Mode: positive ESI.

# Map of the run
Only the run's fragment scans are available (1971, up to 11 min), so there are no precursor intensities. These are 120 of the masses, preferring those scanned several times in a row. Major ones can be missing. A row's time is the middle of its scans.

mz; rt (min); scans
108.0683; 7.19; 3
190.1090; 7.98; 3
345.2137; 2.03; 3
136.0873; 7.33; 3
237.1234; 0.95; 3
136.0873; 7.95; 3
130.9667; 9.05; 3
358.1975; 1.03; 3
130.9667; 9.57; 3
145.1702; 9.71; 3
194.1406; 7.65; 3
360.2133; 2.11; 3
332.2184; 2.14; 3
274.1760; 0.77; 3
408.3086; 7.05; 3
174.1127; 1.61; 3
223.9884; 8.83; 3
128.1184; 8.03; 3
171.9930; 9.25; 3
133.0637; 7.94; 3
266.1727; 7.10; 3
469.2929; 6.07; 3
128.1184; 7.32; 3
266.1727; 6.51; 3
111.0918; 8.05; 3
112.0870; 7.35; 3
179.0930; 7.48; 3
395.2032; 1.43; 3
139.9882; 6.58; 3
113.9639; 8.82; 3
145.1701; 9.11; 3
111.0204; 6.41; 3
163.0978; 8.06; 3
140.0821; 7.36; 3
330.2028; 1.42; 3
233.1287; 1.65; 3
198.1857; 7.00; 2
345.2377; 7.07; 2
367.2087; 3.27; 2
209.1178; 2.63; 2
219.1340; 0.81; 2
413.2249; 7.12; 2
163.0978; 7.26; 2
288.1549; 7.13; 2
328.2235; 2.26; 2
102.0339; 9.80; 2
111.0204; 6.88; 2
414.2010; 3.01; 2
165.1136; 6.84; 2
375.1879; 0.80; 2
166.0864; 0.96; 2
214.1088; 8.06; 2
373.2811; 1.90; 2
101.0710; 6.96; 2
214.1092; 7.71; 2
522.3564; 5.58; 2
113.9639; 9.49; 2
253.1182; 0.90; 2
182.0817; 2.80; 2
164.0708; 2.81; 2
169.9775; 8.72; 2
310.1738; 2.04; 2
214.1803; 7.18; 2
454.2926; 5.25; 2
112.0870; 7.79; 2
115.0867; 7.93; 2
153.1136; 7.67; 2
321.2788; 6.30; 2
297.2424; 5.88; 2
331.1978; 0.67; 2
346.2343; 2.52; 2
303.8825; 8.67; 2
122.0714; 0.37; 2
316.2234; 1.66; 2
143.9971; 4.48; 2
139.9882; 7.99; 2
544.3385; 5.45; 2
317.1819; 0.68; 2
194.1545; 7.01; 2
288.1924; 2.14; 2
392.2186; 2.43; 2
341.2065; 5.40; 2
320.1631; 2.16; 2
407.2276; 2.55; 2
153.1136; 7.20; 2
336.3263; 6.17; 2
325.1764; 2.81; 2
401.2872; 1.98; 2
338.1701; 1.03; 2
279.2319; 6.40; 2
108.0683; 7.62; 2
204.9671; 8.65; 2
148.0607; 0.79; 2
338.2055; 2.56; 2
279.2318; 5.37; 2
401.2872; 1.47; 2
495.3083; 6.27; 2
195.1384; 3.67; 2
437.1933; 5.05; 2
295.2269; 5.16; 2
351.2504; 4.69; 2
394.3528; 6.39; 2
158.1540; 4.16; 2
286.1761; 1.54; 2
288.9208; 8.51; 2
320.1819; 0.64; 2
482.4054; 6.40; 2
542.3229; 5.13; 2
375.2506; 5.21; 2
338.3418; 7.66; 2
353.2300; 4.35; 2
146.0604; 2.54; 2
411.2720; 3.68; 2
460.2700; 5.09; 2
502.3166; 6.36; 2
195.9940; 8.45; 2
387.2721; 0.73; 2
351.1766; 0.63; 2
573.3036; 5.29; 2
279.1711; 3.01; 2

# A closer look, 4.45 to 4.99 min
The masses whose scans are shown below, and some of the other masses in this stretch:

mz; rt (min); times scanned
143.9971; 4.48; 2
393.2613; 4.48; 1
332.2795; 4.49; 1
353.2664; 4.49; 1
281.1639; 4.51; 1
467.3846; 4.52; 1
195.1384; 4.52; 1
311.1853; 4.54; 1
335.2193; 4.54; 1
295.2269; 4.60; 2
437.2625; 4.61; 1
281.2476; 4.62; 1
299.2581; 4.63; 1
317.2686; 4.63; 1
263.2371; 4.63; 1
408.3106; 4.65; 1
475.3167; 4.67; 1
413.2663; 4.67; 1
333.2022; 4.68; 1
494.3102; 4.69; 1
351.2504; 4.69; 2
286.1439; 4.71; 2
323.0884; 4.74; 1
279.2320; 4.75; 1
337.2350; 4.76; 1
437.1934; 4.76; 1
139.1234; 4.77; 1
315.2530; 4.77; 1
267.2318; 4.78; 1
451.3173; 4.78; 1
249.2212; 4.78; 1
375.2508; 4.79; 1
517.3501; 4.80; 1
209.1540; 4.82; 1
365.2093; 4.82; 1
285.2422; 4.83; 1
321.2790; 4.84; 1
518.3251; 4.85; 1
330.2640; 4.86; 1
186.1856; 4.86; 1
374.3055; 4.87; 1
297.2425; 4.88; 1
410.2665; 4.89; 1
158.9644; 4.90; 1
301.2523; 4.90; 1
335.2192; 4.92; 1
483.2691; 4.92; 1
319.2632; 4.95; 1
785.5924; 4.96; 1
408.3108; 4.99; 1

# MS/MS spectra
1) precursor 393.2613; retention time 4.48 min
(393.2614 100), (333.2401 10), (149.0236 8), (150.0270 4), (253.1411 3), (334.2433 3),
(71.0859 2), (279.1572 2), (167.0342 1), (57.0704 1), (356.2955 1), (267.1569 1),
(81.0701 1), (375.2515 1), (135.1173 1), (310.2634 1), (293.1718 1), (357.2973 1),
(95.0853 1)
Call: Ion C21H38NaO5+, likely [M+Na]+ of C21H38O5; structure open. Confidence 0.95.
Peak assignments: 393.2614 = C21H38NaO5+ precursor; 375.2515 = C21H36NaO4+; 333.2401 = C19H34NaO3+; 293.1718 = C15H26NaO4+; 279.1572 = C14H24NaO4+; 267.1569 = C13H24NaO4+; 253.1411 = C12H22NaO4+; 135.1173 = C10H15+; 95.0853 = C7H11+; 81.0701 = C6H9+; 71.0859 = C5H11+; 57.0704 = C4H9+

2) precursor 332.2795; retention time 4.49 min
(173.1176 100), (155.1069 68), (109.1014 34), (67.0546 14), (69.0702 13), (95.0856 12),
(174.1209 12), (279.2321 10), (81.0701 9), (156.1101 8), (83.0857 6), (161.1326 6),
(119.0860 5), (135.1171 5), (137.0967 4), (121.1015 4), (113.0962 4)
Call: Ion C18H38NO4+, likely [M+NH4]+ of C18H34O4; structure open. Confidence 0.86. Likely class: Fatty Acyls.
Peak assignments: 279.2321 = C18H31O2+; 173.1176 = C9H17O3+; 161.1326 = C12H17+; 155.1069 = C9H15O2+; 137.0967 = C9H13O+; 135.1171 = C10H15+; 121.1015 = C9H13+; 119.0860 = C9H11+; 113.0962 = C7H13O+; 109.1014 = C8H13+; 95.0856 = C7H11+; 83.0857 = C6H11+; 81.0701 = C6H9+; 69.0702 = C5H9+; 67.0546 = C5H7+

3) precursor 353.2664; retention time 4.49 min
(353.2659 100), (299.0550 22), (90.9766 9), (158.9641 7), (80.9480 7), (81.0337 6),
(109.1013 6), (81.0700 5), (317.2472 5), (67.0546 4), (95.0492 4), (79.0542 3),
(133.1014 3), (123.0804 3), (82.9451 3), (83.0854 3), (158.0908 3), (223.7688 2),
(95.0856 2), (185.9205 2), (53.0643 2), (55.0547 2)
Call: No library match. No formula scored well. By mass alone: 133.1014 C10H13+, 123.0804 C8H11O+, 109.1013 C8H13+, 95.0856 C7H11+, 95.0492 C6H7O+, 83.0854 C6H11+, 81.0700 C6H9+, 81.0337 C5H5O+, 79.0542 C6H7+, 67.0546 C5H7+, 55.0547 C4H7+.

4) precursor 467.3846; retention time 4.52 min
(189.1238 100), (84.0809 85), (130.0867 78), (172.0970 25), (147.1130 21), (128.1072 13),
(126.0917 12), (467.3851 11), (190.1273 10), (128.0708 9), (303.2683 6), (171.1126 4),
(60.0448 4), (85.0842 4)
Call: Ion C27H51N2O4+, likely [M+H]+ of C27H50N2O4; structure open. Confidence 0.90. Likely class: Carboxylic acids and derivatives.
Peak assignments: 467.3851 = C27H51N2O4+ precursor; 303.2683 = C21H35O+; 189.1238 = C8H17N2O3+; 172.0970 = C8H14NO3+; 171.1126 = C8H15N2O2+; 147.1130 = C6H15N2O2+; 130.0867 = C6H12NO2+; 128.1072 = C7H14NO+; 128.0708 = C6H10NO2+; 126.0917 = C7H12NO+; 84.0809 = C5H10N+; 60.0448 = C2H6NO+

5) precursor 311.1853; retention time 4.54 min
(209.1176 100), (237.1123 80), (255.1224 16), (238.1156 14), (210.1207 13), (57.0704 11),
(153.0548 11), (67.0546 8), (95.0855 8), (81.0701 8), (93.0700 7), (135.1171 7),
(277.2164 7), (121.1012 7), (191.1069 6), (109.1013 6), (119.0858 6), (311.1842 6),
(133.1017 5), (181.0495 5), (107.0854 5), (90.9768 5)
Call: Ion formula probably C17H27O5+. Confidence 0.89.
Peak assignments: 311.1842 = C17H27O5+ precursor; 255.1224 = C13H19O5+; 237.1123 = C13H17O4+; 209.1176 = C12H17O3+; 191.1069 = C12H15O2+; 181.0495 = C9H9O4+; 153.0548 = C8H9O3+; 135.1171 = C10H15+; 133.1017 = C10H13+; 121.1012 = C9H13+; 119.0858 = C9H11+; 109.1013 = C8H13+; 107.0854 = C8H11+; 95.0855 = C7H11+; 93.0700 = C7H9+; 81.0701 = C6H9+; 67.0546 = C5H7+; 57.0704 = C4H9+

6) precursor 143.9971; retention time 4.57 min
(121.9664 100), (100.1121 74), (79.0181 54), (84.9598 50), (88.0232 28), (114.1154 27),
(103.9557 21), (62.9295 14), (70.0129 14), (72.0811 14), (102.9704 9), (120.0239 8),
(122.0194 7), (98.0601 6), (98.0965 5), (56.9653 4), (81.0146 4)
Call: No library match. No formula scored well. By mass alone: 79.0181 C5H3O+.

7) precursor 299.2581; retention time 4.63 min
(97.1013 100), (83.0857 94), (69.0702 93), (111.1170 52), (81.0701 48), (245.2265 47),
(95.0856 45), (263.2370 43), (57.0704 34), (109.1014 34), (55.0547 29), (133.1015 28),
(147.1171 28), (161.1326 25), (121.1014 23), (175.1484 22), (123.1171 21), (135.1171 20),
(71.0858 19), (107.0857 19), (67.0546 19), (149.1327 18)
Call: Ion formula C18H35O3+; adduct and structure open. Confidence 1.00.
Peak assignments: 263.2370 = C18H31O+; 245.2265 = C18H29+; 161.1326 = C12H17+; 149.1327 = C11H17+; 147.1171 = C11H15+; 135.1171 = C10H15+; 133.1015 = C10H13+; 123.1171 = C9H15+; 121.1014 = C9H13+; 111.1170 = C8H15+; 109.1014 = C8H13+; 107.0857 = C8H11+; 97.1013 = C7H13+; 95.0856 = C7H11+; 83.0857 = C6H11+; 81.0701 = C6H9+; 71.0858 = C5H11+; 69.0702 = C5H9+; 67.0546 = C5H7+; 57.0704 = C4H9+; 55.0547 = C4H7+

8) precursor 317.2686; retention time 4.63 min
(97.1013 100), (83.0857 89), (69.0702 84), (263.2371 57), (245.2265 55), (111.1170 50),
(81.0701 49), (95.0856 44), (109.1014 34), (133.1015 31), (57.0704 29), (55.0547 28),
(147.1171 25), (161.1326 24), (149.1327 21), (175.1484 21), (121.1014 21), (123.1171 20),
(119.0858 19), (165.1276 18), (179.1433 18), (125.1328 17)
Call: Ion C18H37O4+, likely [M+H]+ of C18H36O4; structure open. Confidence 0.98. Likely class: Fatty Acyls.
Peak assignments: 263.2371 = C18H31O+; 245.2265 = C18H29+; 165.1276 = C11H17O+; 161.1326 = C12H17+; 149.1327 = C11H17+; 147.1171 = C11H15+; 133.1015 = C10H13+; 125.1328 = C9H17+; 123.1171 = C9H15+; 121.1014 = C9H13+; 119.0858 = C9H11+; 111.1170 = C8H15+; 109.1014 = C8H13+; 97.1013 = C7H13+; 95.0856 = C7H11+; 83.0857 = C6H11+; 81.0701 = C6H9+; 69.0702 = C5H9+; 57.0704 = C4H9+; 55.0547 = C4H7+

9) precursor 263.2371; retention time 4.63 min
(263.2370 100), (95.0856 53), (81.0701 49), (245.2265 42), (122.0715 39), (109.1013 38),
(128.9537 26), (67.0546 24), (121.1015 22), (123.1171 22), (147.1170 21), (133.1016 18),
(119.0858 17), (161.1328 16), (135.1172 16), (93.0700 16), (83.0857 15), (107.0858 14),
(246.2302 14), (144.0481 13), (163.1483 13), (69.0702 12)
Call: Ion formula C18H31O+; adduct and structure open. Confidence 1.00. Likely class: Fatty Acyls.
Peak assignments: 263.2370 = C18H31O+ precursor; 245.2265 = C18H29+; 163.1483 = C12H19+; 161.1328 = C12H17+; 147.1170 = C11H15+; 135.1172 = C10H15+; 133.1016 = C10H13+; 123.1171 = C9H15+; 121.1015 = C9H13+; 119.0858 = C9H11+; 109.1013 = C8H13+; 107.0858 = C8H11+; 95.0856 = C7H11+; 93.0700 = C7H9+; 83.0857 = C6H11+; 81.0701 = C6H9+; 69.0702 = C5H9+; 67.0546 = C5H7+

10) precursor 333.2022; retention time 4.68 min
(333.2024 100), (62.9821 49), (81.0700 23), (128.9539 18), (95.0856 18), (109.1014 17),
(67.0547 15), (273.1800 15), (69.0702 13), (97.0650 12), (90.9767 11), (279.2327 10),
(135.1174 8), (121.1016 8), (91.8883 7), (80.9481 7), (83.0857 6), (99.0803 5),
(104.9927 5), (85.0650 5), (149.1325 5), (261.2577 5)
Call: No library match. No formula scored well. By mass alone: 149.1325 C11H17+, 135.1174 C10H15+, 121.1016 C9H13+, 109.1014 C8H13+, 99.0803 C6H11O+, 97.0650 C6H9O+, 95.0856 C7H11+, 85.0650 C5H9O+, 83.0857 C6H11+, 81.0700 C6H9+, 69.0702 C5H9+, 67.0547 C5H7+.

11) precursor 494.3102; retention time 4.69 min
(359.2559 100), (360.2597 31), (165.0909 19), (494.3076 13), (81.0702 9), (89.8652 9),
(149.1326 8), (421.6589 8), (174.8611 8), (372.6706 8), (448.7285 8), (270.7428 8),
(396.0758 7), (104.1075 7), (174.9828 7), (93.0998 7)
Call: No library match. No formula scored well. By mass alone: 149.1326 C11H17+, 104.1075 C5H14NO+, 81.0702 C6H9+.

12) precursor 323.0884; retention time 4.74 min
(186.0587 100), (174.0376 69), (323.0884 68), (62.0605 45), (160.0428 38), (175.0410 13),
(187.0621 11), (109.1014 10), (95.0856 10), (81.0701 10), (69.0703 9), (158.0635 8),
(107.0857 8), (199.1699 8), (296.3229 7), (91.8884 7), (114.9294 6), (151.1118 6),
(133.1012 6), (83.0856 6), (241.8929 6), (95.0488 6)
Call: Ion C15H19N2O2S2+, likely [M+H]+ of C15H18N2O2S2; structure open. Confidence 0.92.
Ranked candidates for C15H18N2O2S2 [M+H]+: COC(=O)C1CSC(C2CSC(c3ccccc3)=N2)N1C (in silico): 12%; CN1C(C2CSC(c3ccccc3)=N2)SCC1(C)C(=O)O (in silico): 4%; something else: 84%
Peak assignments: 323.0884 = C15H19N2O2S2+ precursor; 186.0587 = C8H12NO2S+; 174.0376 = C10H8NS+; 160.0428 = C6H10NO2S+; 158.0635 = C7H12NOS+; 151.1118 = C10H15O+; 133.1012 = C10H13+; 109.1014 = C8H13+; 107.0857 = C8H11+; 95.0856 = C7H11+; 95.0488 = C6H7O+; 83.0856 = C6H11+; 81.0701 = C6H9+; 69.0703 = C5H9+; 62.0605 = C2H8NO+

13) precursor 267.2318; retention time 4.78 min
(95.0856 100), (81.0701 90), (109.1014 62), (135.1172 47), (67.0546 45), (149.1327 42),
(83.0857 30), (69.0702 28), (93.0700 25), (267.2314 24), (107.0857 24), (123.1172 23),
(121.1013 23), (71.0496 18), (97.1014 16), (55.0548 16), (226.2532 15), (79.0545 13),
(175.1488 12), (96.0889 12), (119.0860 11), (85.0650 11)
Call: Ion formula C17H31O2+; adduct and structure open. Confidence 0.99.
Peak assignments: 267.2314 = C17H31O2+ precursor; 149.1327 = C11H17+; 135.1172 = C10H15+; 123.1172 = C9H15+; 121.1013 = C9H13+; 119.0860 = C9H11+; 109.1014 = C8H13+; 107.0857 = C8H11+; 97.1014 = C7H13+; 95.0856 = C7H11+; 93.0700 = C7H9+; 85.0650 = C5H9O+; 83.0857 = C6H11+; 81.0701 = C6H9+; 79.0545 = C6H7+; 71.0496 = C4H7O+; 69.0702 = C5H9+; 67.0546 = C5H7+; 55.0548 = C4H7+

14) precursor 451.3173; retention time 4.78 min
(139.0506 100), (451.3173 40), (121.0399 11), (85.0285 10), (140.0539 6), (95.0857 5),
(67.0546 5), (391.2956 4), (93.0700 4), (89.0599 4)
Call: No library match. No formula scored well. By mass alone: 139.0506 C6H7N2O2+, 85.0285 C4H5O2+.

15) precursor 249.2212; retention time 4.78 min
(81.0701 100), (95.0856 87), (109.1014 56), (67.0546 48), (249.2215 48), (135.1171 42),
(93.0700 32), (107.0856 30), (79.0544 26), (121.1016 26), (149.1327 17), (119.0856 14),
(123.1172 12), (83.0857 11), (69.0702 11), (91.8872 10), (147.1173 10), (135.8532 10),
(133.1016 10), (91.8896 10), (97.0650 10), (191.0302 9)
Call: Ion formula C17H29O+; adduct and structure open. Confidence 1.00.
Peak assignments: 249.2215 = C17H29O+ precursor; 149.1327 = C11H17+; 147.1173 = C11H15+; 135.1171 = C10H15+; 133.1016 = C10H13+; 123.1172 = C9H15+; 121.1016 = C9H13+; 119.0856 = C9H11+; 109.1014 = C8H13+; 107.0856 = C8H11+; 97.0650 = C6H9O+; 95.0856 = C7H11+; 93.0700 = C7H9+; 83.0857 = C6H11+; 81.0701 = C6H9+; 79.0544 = C6H7+; 69.0702 = C5H9+; 67.0546 = C5H7+

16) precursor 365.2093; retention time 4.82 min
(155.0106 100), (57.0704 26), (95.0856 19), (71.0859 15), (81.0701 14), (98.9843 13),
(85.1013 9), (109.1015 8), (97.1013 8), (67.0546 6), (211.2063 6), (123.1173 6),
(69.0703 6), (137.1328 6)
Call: Ion formula probably C17H34O6P+. Confidence 0.61.
Peak assignments: 211.2063 = C14H27O+; 155.0106 = C3H8O5P+; 137.1328 = C10H17+; 123.1173 = C9H15+; 109.1015 = C8H13+; 98.9843 = H4O4P+; 97.1013 = C7H13+; 95.0856 = C7H11+; 85.1013 = C6H13+; 81.0701 = C6H9+; 71.0859 = C5H11+; 69.0703 = C5H9+; 67.0546 = C5H7+; 57.0704 = C4H9+

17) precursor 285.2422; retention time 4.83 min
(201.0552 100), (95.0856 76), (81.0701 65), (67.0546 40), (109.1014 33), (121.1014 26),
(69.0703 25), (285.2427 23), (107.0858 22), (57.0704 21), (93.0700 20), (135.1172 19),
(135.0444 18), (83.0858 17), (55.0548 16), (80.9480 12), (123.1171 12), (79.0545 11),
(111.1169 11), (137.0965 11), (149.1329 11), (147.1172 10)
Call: Ion formula C17H33O3+; adduct and structure open. Confidence 0.99.
Peak assignments: 285.2427 = C17H33O3+ precursor; 149.1329 = C11H17+; 147.1172 = C11H15+; 137.0965 = C9H13O+; 135.1172 = C10H15+; 123.1171 = C9H15+; 121.1014 = C9H13+; 111.1169 = C8H15+; 109.1014 = C8H13+; 107.0858 = C8H11+; 95.0856 = C7H11+; 93.0700 = C7H9+; 83.0858 = C6H11+; 81.0701 = C6H9+; 79.0545 = C6H7+; 69.0703 = C5H9+; 67.0546 = C5H7+; 57.0704 = C4H9+; 55.0548 = C4H7+

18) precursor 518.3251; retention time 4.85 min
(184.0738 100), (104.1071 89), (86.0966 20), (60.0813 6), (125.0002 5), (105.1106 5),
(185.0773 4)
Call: Fragments are those of a lysophosphatidylcholine. Mass fits LPC 18:3, C26H48NO7P, as [M+H]+.
Peak assignments: 184.0738 = C5H15NO4P+; 125.0002 = C2H6O4P+; 104.1071 = C5H14NO+; 86.0966 = C5H12N+; 60.0813 = C3H10N+

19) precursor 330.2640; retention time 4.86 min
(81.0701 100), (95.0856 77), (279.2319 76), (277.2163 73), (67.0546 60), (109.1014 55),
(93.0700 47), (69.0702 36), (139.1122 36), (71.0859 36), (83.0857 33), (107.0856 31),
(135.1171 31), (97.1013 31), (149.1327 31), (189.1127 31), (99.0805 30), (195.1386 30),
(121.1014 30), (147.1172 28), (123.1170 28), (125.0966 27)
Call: Ion formula C18H36NO4+; adduct and structure open. Confidence 1.00. Likely class: Fatty Acyls.
Peak assignments: 277.2163 = C18H29O2+; 189.1127 = C9H17O4+; 149.1327 = C11H17+; 147.1172 = C11H15+; 139.1122 = C9H15O+; 135.1171 = C10H15+; 125.0966 = C8H13O+; 123.1170 = C9H15+; 121.1014 = C9H13+; 109.1014 = C8H13+; 107.0856 = C8H11+; 99.0805 = C6H11O+; 97.1013 = C7H13+; 95.0856 = C7H11+; 93.0700 = C7H9+; 83.0857 = C6H11+; 81.0701 = C6H9+; 71.0859 = C5H11+; 69.0702 = C5H9+; 67.0546 = C5H7+

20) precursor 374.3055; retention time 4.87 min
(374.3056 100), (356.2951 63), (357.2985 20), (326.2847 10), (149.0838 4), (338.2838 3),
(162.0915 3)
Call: Ion C24H40NO2+, likely [M+H]+ of C24H39NO2; structure open. Confidence 0.92.
Ranked candidates for C24H39NO2 [M+H]+: CCCCCC=CCC=CCCCCCCCCC(=O)c1ccc(CO)[nH]1 (in silico): 6%; 1-[6-(2-hydroxyoctyl)-2-pyridinyl]undeca-1,5-dien-3-ol, CCCCCC=CCC(O)C=Cc1cccc(CC(O)CCCCCC)n1: 5%; something else: 89%
Peak assignments: 374.3056 = C24H40NO2+ precursor; 356.2951 = C24H38NO+; 338.2838 = C24H36N+; 326.2847 = C23H36N+; 162.0915 = C10H12NO+

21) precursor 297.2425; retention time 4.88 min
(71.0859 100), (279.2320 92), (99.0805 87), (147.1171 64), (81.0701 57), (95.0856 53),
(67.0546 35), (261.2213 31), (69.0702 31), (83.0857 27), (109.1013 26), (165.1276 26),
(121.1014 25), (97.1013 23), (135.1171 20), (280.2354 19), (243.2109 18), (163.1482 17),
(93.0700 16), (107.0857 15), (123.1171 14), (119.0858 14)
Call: Ion formula C18H33O3+; adduct and structure open. Confidence 1.00.
Peak assignments: 279.2320 = C18H31O2+; 261.2213 = C18H29O+; 243.2109 = C18H27+; 165.1276 = C11H17O+; 163.1482 = C12H19+; 147.1171 = C11H15+; 135.1171 = C10H15+; 123.1171 = C9H15+; 121.1014 = C9H13+; 119.0858 = C9H11+; 109.1013 = C8H13+; 107.0857 = C8H11+; 99.0805 = C6H11O+; 97.1013 = C7H13+; 95.0856 = C7H11+; 93.0700 = C7H9+; 83.0857 = C6H11+; 81.0701 = C6H9+; 71.0859 = C5H11+; 69.0702 = C5H9+; 67.0546 = C5H7+

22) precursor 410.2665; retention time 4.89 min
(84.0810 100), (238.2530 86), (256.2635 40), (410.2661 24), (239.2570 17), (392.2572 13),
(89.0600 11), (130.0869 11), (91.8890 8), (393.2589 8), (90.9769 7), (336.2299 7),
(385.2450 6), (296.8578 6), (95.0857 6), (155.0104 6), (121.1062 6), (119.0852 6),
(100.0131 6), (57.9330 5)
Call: Probably LPE O-14:1, C19H40NO6P, as [M+H]+. Confidence 0.85.
Peak assignments: 410.2661 = C19H41NO6P+ precursor; 392.2572 = C19H39NO5P+; 336.2299 = C16H35NO4P+; 256.2635 = C16H34NO+; 238.2530 = C16H32N+; 155.0104 = C3H8O5P+; 130.0869 = C6H12NO2+; 119.0852 = C9H11+; 95.0857 = C7H11+; 89.0600 = C4H9O2+; 84.0810 = C5H10N+

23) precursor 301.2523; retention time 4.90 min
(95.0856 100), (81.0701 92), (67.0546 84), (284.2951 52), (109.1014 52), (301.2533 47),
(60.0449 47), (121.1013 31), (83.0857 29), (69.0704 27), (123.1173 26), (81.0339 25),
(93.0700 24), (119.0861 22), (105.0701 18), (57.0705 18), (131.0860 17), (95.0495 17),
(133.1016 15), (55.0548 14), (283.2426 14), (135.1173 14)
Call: Ion formula C21H33O+; adduct and structure open. Confidence 0.99.
Peak assignments: 301.2533 = C21H33O+ precursor; 283.2426 = C21H31+; 135.1173 = C10H15+; 133.1016 = C10H13+; 131.0860 = C10H11+; 123.1173 = C9H15+; 121.1013 = C9H13+; 119.0861 = C9H11+; 109.1014 = C8H13+; 105.0701 = C8H9+; 95.0856 = C7H11+; 95.0495 = C6H7O+; 93.0700 = C7H9+; 83.0857 = C6H11+; 81.0701 = C6H9+; 81.0339 = C5H5O+; 69.0704 = C5H9+; 67.0546 = C5H7+; 57.0705 = C4H9+; 55.0548 = C4H7+

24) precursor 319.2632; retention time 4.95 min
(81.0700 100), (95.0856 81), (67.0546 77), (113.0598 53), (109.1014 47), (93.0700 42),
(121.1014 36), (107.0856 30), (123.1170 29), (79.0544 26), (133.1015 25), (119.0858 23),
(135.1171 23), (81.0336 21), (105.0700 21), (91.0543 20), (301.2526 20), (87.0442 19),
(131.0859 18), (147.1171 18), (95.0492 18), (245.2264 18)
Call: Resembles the [M+H-H2O]+ spectrum of FA 20:3 (m/z 289.2526); the precursor differs by +CH2O. That gives C21H35O2+. The scaffold is a hypothesis.
Peak assignments: 301.2526 = C21H33O+; 245.2264 = C18H29+; 147.1171 = C11H15+; 135.1171 = C10H15+; 133.1015 = C10H13+; 131.0859 = C10H11+; 123.1170 = C9H15+; 121.1014 = C9H13+; 119.0858 = C9H11+; 109.1014 = C8H13+; 107.0856 = C8H11+; 105.0700 = C8H9+; 95.0856 = C7H11+; 93.0700 = C7H9+; 91.0543 = C7H7+; 81.0700 = C6H9+; 79.0544 = C6H7+; 67.0546 = C5H7+

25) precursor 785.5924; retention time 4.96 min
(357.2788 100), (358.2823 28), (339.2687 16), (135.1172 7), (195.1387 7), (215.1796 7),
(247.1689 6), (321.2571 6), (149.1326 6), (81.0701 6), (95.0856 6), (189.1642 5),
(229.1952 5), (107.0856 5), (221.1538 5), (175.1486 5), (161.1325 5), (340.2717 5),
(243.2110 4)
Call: Ion formula C48H81O8+; adduct and structure open. Confidence 1.00. Likely class: Steroids and steroid derivatives.
Peak assignments: 357.2788 = C24H37O2+; 339.2687 = C24H35O+; 247.1689 = C16H23O2+; 243.2110 = C18H27+; 229.1952 = C17H25+; 221.1538 = C14H21O2+; 215.1796 = C16H23+; 195.1387 = C12H19O2+; 189.1642 = C14H21+; 175.1486 = C13H19+; 161.1325 = C12H17+; 149.1326 = C11H17+; 135.1172 = C10H15+; 107.0856 = C8H11+; 95.0856 = C7H11+; 81.0701 = C6H9+

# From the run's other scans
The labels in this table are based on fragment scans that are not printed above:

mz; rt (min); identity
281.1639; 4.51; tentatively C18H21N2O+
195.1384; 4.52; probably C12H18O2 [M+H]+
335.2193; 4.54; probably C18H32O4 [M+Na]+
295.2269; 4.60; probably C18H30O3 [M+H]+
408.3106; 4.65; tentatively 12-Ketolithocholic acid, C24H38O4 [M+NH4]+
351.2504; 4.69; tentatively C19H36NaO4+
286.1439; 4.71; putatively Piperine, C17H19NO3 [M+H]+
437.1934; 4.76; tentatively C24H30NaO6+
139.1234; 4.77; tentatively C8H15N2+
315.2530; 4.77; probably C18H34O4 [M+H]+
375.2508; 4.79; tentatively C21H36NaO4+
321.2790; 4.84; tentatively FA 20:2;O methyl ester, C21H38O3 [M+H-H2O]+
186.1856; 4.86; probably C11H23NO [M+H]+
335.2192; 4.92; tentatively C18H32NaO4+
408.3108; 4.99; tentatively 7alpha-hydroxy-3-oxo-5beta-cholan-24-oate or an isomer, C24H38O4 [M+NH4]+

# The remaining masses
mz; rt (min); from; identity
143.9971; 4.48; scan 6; unknown
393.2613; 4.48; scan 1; probably C21H38O5 [M+Na]+
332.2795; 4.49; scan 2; probably C18H34O4 [M+NH4]+
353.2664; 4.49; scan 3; unknown
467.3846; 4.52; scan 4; probably C27H50N2O4 [M+H]+
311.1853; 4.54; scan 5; tentatively C17H27O5+
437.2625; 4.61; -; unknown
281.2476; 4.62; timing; probably [M+H-2H2O]+ of the molecule that gives 317.2686 (C18H36O4)
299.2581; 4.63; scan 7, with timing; probably [M+H-H2O]+ of the molecule that gives 317.2686 (C18H36O4)
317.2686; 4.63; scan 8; probably C18H36O4 [M+H]+
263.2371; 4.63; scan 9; C18H31O+
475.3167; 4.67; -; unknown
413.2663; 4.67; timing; probably [M+Na]+ of the molecule that gives 408.3106 (tentatively 12-Ketolithocholic acid)
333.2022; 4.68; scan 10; unknown
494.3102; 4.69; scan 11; unknown
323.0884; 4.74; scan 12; probably C15H18N2O2S2 [M+H]+
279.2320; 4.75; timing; probably [M+H-2H2O]+ of the molecule that gives 315.2530 (C18H34O4)
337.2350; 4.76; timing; probably [M+Na]+ of the molecule that gives 315.2530 (C18H34O4)
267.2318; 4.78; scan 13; C17H31O2+
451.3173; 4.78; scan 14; unknown
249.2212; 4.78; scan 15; C17H29O+
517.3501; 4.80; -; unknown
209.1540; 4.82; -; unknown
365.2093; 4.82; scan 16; tentatively C17H34O6P+
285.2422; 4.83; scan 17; C17H33O3+
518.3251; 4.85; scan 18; LPC 18:3, C26H48NO7P [M+H]+
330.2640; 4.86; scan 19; C18H36NO4+
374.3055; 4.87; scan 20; probably C24H39NO2 [M+H]+
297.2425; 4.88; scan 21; C18H33O3+
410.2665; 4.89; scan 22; likely LPE O-14:1, C19H40NO6P [M+H]+
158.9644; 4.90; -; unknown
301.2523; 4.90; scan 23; C21H33O+
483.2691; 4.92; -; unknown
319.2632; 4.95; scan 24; C21H35O2+
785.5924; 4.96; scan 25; C48H81O8+

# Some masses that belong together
- At 4.63 min, 3 masses probably come from one molecule, C18H36O4: 317.2686 [M+H]+, 299.2581 [M+H-H2O]+ and 281.2476 [M+H-2H2O]+.
- At 4.65 min, 2 masses probably come from one molecule, tentatively 12-Ketolithocholic acid (C24H38O4): 408.3106 [M+NH4]+ and 413.2663 [M+Na]+.
- At 4.77 min, 3 masses probably come from one molecule, C18H34O4: 315.2530 [M+H]+, 337.2350 [M+Na]+ and 279.2320 [M+H-2H2O]+.